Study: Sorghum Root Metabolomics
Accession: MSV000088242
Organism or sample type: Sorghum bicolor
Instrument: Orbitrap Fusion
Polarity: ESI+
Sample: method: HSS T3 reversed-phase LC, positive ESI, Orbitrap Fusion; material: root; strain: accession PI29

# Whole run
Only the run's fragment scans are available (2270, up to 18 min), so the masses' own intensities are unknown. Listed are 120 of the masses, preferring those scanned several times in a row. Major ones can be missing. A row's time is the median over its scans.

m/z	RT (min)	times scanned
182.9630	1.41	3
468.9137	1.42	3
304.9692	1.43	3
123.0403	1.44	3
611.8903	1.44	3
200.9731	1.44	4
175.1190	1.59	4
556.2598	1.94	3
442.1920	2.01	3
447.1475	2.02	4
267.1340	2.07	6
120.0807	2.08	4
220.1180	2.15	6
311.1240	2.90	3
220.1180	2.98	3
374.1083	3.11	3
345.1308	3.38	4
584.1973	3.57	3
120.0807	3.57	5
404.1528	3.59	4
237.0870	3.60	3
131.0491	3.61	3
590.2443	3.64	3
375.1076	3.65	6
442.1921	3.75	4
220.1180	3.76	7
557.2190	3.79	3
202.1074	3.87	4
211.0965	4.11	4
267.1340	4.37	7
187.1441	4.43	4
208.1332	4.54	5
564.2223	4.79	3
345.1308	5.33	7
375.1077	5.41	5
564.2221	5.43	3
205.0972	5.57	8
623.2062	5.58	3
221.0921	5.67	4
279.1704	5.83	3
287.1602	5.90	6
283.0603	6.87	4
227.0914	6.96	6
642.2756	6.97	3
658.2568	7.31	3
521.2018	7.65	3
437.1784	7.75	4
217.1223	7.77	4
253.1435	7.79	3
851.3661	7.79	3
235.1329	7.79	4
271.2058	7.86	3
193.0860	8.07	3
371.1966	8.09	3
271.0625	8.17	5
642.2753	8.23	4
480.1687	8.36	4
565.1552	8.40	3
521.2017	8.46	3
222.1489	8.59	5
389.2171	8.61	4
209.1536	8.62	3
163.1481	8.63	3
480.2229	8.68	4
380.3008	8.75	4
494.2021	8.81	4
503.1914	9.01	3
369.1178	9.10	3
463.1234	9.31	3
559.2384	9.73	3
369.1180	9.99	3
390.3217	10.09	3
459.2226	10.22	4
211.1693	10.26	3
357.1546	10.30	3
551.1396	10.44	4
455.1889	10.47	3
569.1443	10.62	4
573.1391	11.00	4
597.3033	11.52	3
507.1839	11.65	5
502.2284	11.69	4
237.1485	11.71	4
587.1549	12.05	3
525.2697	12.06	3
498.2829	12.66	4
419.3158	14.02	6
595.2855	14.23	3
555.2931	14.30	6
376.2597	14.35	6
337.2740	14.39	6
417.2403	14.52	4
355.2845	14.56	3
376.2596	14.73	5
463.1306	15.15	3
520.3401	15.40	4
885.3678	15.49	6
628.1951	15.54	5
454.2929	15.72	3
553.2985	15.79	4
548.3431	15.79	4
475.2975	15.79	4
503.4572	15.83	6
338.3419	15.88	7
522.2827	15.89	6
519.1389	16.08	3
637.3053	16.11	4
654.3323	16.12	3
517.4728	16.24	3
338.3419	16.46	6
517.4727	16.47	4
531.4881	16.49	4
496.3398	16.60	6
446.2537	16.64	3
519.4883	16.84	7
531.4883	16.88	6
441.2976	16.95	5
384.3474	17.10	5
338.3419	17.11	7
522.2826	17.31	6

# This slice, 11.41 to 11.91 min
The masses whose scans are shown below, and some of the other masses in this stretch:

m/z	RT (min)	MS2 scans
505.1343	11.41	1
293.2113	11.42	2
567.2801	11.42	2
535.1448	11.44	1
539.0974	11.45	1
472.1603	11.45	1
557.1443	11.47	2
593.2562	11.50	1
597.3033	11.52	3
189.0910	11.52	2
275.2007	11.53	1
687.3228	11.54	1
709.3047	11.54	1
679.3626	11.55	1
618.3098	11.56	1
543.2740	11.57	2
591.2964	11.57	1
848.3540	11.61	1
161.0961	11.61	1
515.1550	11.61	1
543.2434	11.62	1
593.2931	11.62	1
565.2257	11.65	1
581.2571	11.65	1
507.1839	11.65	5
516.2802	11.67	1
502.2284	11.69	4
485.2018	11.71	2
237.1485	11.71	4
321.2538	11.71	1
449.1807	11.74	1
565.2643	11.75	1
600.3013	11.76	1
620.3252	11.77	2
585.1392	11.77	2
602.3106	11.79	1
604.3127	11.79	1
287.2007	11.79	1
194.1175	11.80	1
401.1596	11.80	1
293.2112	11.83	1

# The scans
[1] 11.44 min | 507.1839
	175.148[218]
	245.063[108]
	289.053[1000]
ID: Best ion formula, uncertain: C23H32NaO11+.
Assigned peaks:
- 175.148 C13H19+
- 245.063 C8H14NaO7+
- 289.053 C9H14NaO9+

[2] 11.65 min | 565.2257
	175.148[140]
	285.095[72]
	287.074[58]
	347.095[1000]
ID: Likely formula C26H38O12 ([M+Na]+, ion C26H38NaO12+).
Assigned peaks:
- 175.148 C13H19+
- 285.095 C11H18NaO7+
- 287.074 C10H16NaO8+
- 347.095 C12H20NaO10+

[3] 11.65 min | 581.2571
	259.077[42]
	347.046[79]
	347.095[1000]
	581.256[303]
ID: Best ion formula, uncertain: C27H42NaO12+.

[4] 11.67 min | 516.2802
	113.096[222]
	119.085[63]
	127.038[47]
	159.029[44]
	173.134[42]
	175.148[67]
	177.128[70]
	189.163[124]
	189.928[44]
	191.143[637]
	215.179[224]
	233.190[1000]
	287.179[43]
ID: Best ion formula, uncertain: C25H42NO10+.
Assigned peaks:
- 113.096 C7H13O+
- 119.085 C9H11+
- 159.029 C6H7O5+
- 175.148 C13H19+
- 177.128 C12H17O+
- 189.163 C14H21+
- 191.143 C13H19O+
- 215.179 C16H23+
- 233.190 C16H25O+

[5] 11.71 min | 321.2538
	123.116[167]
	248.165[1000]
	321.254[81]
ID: Likely formula C19H32N2O2 ([M+H]+, ion C19H33N2O2+).
Assigned peaks:
- 123.116 C9H15+ loss of C10H18N2O2
- 248.165 C15H22NO2+ loss of C4H11N
- 321.254 C19H33N2O2+ precursor

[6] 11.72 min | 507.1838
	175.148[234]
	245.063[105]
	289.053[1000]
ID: Best ion formula, uncertain: C23H32NaO11+.
Assigned peaks:
- 175.148 C13H19+
- 245.063 C8H14NaO7+
- 289.053 C9H14NaO9+

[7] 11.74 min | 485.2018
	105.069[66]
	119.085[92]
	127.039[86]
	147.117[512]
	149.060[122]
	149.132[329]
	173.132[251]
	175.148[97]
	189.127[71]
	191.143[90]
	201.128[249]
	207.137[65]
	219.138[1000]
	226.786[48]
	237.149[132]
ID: The ion is C23H33O11+.
Assigned peaks:
- 105.069 C8H9+
- 119.085 C9H11+
- 127.039 C6H7O3+
- 147.117 C11H15+
- 149.060 C9H9O2+
- 149.132 C11H17+
- 173.132 C13H17+
- 175.148 C13H19+
- 189.127 C13H17O+
- 191.143 C13H19O+
- 201.128 C14H17O+
- 207.137 C13H19O2+
- 219.138 C14H19O2+
- 237.149 C14H21O3+

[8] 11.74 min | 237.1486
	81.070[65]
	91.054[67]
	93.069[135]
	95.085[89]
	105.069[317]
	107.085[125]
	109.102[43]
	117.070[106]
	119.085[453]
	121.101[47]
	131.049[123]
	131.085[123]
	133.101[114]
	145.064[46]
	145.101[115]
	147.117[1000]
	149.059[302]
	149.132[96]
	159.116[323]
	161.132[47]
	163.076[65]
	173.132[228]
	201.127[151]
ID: Likely formula C14H20O3 ([M+H]+, ion C14H21O3+).
Assigned peaks:
- 81.070 C6H9+ loss of C8H12O3
- 91.054 C7H7+ loss of C7H14O3
- 93.069 C7H9+ loss of C7H12O3
- 95.085 C7H11+ loss of C7H10O3
- 105.069 C8H9+ loss of C6H12O3
- 107.085 C8H11+ loss of C6H10O3
- 109.102 C8H13+ loss of C6H8O3
- 117.070 C9H9+ loss of C5H12O3
- 119.085 C9H11+ loss of C5H10O3
- 121.101 C9H13+ loss of C5H8O3
- 131.085 C10H11+ loss of C4H10O3
- 133.101 C10H13+ loss of C4H8O3
- 145.101 C11H13+ loss of C3H8O3
- 147.117 C11H15+ loss of C3H6O3
- 149.059 C9H9O2+ loss of C5H12O
- 149.132 C11H17+ loss of C3H4O3
- 159.116 C12H15+ loss of C2H6O3
- 161.132 C12H17+ loss of C2H4O3
- 173.132 C13H17+ loss of CH2O2 + H2O
- 201.127 C14H17O+ loss of 2 H2O

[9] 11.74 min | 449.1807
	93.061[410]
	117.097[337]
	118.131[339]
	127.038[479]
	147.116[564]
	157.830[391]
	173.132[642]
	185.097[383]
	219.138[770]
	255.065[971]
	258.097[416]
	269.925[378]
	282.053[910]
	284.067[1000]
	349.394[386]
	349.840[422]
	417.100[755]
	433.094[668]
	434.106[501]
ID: Best ion formula, uncertain: C23H29O9+.

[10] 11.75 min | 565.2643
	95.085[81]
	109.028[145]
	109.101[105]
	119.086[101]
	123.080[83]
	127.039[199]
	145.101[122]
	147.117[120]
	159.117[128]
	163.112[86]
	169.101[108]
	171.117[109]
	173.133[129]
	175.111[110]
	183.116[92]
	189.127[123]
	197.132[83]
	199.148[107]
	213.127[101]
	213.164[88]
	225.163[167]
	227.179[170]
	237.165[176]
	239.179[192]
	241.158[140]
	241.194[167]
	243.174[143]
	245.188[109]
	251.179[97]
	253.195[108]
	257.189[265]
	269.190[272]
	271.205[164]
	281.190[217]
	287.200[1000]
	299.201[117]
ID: Best ion formula, uncertain: C29H41O11+.
Assigned peaks:
- 95.085 C7H11+
- 109.028 C6H5O2+
- 109.101 C8H13+
- 119.086 C9H11+
- 123.080 C8H11O+
- 127.039 C6H7O3+
- 145.101 C11H13+
- 147.117 C11H15+
- 159.117 C12H15+
- 163.112 C11H15O+
- 169.101 C13H13+
- 171.117 C13H15+
- 173.133 C13H17+
- 175.111 C12H15O+
- 183.116 C14H15+
- 189.127 C13H17O+
- 197.132 C15H17+
- 199.148 C15H19+
- 213.127 C15H17O+
- 213.164 C16H21+
- 225.163 C17H21+
- 227.179 C17H23+
- 239.179 C18H23+
- 241.158 C17H21O+
- 241.194 C18H25+
- 243.174 C17H23O+
- 251.179 C19H23+
- 253.195 C19H25+
- 257.189 C18H25O+
- 269.190 C19H25O+
- 271.205 C19H27O+
- 281.190 C20H25O+
- 287.200 C19H27O2+

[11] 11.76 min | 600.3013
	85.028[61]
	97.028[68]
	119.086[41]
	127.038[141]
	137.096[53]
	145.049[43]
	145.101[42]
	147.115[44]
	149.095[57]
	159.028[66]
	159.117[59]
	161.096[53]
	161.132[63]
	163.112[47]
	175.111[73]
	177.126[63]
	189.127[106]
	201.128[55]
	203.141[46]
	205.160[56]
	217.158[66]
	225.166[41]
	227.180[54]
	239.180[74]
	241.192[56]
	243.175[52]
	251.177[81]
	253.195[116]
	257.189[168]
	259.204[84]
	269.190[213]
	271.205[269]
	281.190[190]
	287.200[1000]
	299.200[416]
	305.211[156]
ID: Likely formula C29H42O12 ([M+NH4]+, ion C29H46NO12+).
Assigned peaks:
- 85.028 C4H5O2+
- 97.028 C5H5O2+
- 119.086 C9H11+
- 127.038 C6H7O3+
- 137.096 C9H13O+
- 145.049 C6H9O4+
- 145.101 C11H13+
- 149.095 C10H13O+
- 159.028 C6H7O5+
- 159.117 C12H15+
- 161.096 C11H13O+
- 161.132 C12H17+
- 163.112 C11H15O+
- 175.111 C12H15O+
- 177.126 C12H17O+
- 189.127 C13H17O+
- 201.128 C14H17O+
- 217.158 C15H21O+
- 253.195 C19H25+
- 257.189 C18H25O+
- 259.204 C18H27O+
- 269.190 C19H25O+
- 271.205 C19H27O+
- 281.190 C20H25O+
- 287.200 C19H27O2+
- 299.200 C20H27O2+
- 305.211 C19H29O3+

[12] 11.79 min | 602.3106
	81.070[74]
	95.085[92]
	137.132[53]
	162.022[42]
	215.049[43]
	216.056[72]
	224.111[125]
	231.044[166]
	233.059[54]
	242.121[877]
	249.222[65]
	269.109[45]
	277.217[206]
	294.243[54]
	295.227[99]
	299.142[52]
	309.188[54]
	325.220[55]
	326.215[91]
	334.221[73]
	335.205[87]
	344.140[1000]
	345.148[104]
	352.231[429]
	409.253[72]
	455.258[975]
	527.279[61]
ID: Low-mass fragments fit 137.132 C10H17+, 95.085 C7H11+, 81.070 C6H9+.

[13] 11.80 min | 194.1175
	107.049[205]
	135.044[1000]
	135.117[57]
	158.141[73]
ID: The ion is C11H16NO2+.
Assigned peaks:
- 107.049 C7H7O+ loss of C4H9NO
- 135.044 C8H7O2+ loss of C3H9N
- 135.117 C10H15+ loss of CHNO2

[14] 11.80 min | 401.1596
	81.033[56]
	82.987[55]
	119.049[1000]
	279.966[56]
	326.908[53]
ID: Best ion formula, uncertain: C22H25O7+.
Assigned peaks:
- 81.033 C5H5O+
- 119.049 C8H7O+

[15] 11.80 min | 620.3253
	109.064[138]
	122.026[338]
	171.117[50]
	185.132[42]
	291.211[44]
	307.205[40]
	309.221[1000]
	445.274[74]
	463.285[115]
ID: Best ion formula, uncertain: C33H50NO8S+.
Assigned peaks:
- 109.064 C7H9O+
- 122.026 C3H8NO2S+
- 171.117 C13H15+
- 185.132 C14H17+
- 291.211 C22H27+
- 307.205 C22H27O+
- 309.221 C22H29O+
- 463.285 C27H43O4S+ loss of C6H7NO4

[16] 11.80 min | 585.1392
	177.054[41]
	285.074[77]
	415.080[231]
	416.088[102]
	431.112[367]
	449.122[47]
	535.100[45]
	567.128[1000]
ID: Likely formula C32H24O11 ([M+H]+, ion C32H25O11+).
Assigned peaks:
- 177.054 C10H9O3+
- 285.074 C16H13O5+
- 415.080 C24H15O7+ loss of C8H10O4
- 416.088 C24H16O7+•
- 431.112 C25H19O7+ loss of C7H6O4
- 449.122 C25H21O8+ loss of C7H4O3
- 535.100 C31H19O9+
- 567.128 C32H23O10+ loss of H2O

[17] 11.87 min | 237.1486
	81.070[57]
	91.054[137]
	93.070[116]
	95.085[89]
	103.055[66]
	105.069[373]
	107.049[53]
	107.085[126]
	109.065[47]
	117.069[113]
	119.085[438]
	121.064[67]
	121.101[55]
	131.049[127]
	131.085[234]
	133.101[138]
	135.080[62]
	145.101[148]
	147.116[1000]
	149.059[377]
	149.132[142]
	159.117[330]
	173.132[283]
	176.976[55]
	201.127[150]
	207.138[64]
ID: Likely formula C14H20O3 ([M+H]+, ion C14H21O3+).
Assigned peaks:
- 81.070 C6H9+ loss of C8H12O3
- 91.054 C7H7+ loss of C7H14O3
- 93.070 C7H9+ loss of C7H12O3
- 95.085 C7H11+ loss of C7H10O3
- 103.055 C8H7+ loss of C6H14O3
- 105.069 C8H9+ loss of C6H12O3
- 107.049 C7H7O+ loss of C7H14O2
- 107.085 C8H11+ loss of C6H10O3
- 109.065 C7H9O+ loss of C7H12O2
- 117.069 C9H9+ loss of C5H12O3
- 119.085 C9H11+ loss of C5H10O3
- 121.064 C8H9O+ loss of C6H12O2
- 121.101 C9H13+ loss of C5H8O3
- 131.085 C10H11+ loss of C4H10O3
- 133.101 C10H13+ loss of C4H8O3
- 135.080 C9H11O+ loss of C5H10O2
- 145.101 C11H13+ loss of C3H8O3
- 147.116 C11H15+ loss of C3H6O3
- 149.059 C9H9O2+ loss of C5H12O
- 149.132 C11H17+ loss of C3H4O3
- 159.117 C12H15+ loss of C2H6O3
- 173.132 C13H17+ loss of CH2O2 + H2O
- 201.127 C14H17O+ loss of 2 H2O
- 207.138 C13H19O2+ loss of CH2O

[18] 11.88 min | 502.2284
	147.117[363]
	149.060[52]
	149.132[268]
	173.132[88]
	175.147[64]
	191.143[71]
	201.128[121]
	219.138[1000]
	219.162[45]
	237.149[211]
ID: Likely formula C23H32O11 ([M+NH4]+, ion C23H36NO11+).
Assigned peaks:
- 147.117 C11H15+
- 149.060 C9H9O2+
- 149.132 C11H17+
- 173.132 C13H17+
- 175.147 C13H19+
- 191.143 C13H19O+
- 201.128 C14H17O+
- 219.138 C14H19O2+
- 237.149 C14H21O3+

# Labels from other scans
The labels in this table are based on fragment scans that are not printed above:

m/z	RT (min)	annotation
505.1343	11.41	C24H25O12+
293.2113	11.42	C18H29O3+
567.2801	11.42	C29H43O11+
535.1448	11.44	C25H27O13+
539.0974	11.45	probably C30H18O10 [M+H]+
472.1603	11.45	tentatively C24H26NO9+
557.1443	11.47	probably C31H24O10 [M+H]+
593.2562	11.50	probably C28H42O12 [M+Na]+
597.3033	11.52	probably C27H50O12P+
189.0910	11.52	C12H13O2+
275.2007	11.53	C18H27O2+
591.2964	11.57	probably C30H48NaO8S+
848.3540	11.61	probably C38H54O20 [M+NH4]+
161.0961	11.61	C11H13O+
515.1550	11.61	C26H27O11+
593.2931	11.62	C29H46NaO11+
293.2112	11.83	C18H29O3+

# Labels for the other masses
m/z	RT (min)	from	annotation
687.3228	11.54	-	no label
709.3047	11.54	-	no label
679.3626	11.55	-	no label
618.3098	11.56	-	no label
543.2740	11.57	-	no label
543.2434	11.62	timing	probably [M+H]+ of the molecule that gives 565.2257 (C26H38O12)
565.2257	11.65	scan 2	probably C26H38O12 [M+Na]+
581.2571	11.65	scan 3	tentatively C27H42NaO12+
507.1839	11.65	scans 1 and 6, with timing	probably [M+Na]+ of the molecule that gives 502.2284 (C23H32O11)
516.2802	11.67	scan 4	tentatively C25H42NO10+
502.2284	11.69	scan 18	probably C23H32O11 [M+NH4]+
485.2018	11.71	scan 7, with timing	probably [M+H]+ of the molecule that gives 502.2284 (C23H32O11)
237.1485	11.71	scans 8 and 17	probably C14H20O3 [M+H]+
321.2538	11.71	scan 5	probably C19H32N2O2 [M+H]+
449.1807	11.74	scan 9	tentatively C23H29O9+
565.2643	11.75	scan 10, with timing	probably [M+H-H2O]+ of the molecule that gives 600.3013 (C29H42O12)
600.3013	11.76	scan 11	probably C29H42O12 [M+NH4]+
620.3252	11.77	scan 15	tentatively C33H50NO8S+
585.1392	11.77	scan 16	probably C32H24O11 [M+H]+
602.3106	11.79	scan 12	no label
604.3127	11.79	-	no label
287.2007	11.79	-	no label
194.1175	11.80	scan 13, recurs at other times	C11H16NO2+ (perhaps background, or a peak's tail)
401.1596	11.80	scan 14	tentatively C22H25O7+

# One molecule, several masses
- At 11.65 min, 2 masses probably come from one molecule, C26H38O12: 565.2257 [M+Na]+ and 543.2434 [M+H]+.
- At 11.69 min, 3 masses probably come from one molecule, C23H32O11: 502.2284 [M+NH4]+, 485.2018 [M+H]+ and 507.1839 [M+Na]+.
- At 11.76 min, 2 masses probably come from one molecule, C29H42O12: 600.3013 [M+NH4]+ and 565.2643 [M+H-H2O]+.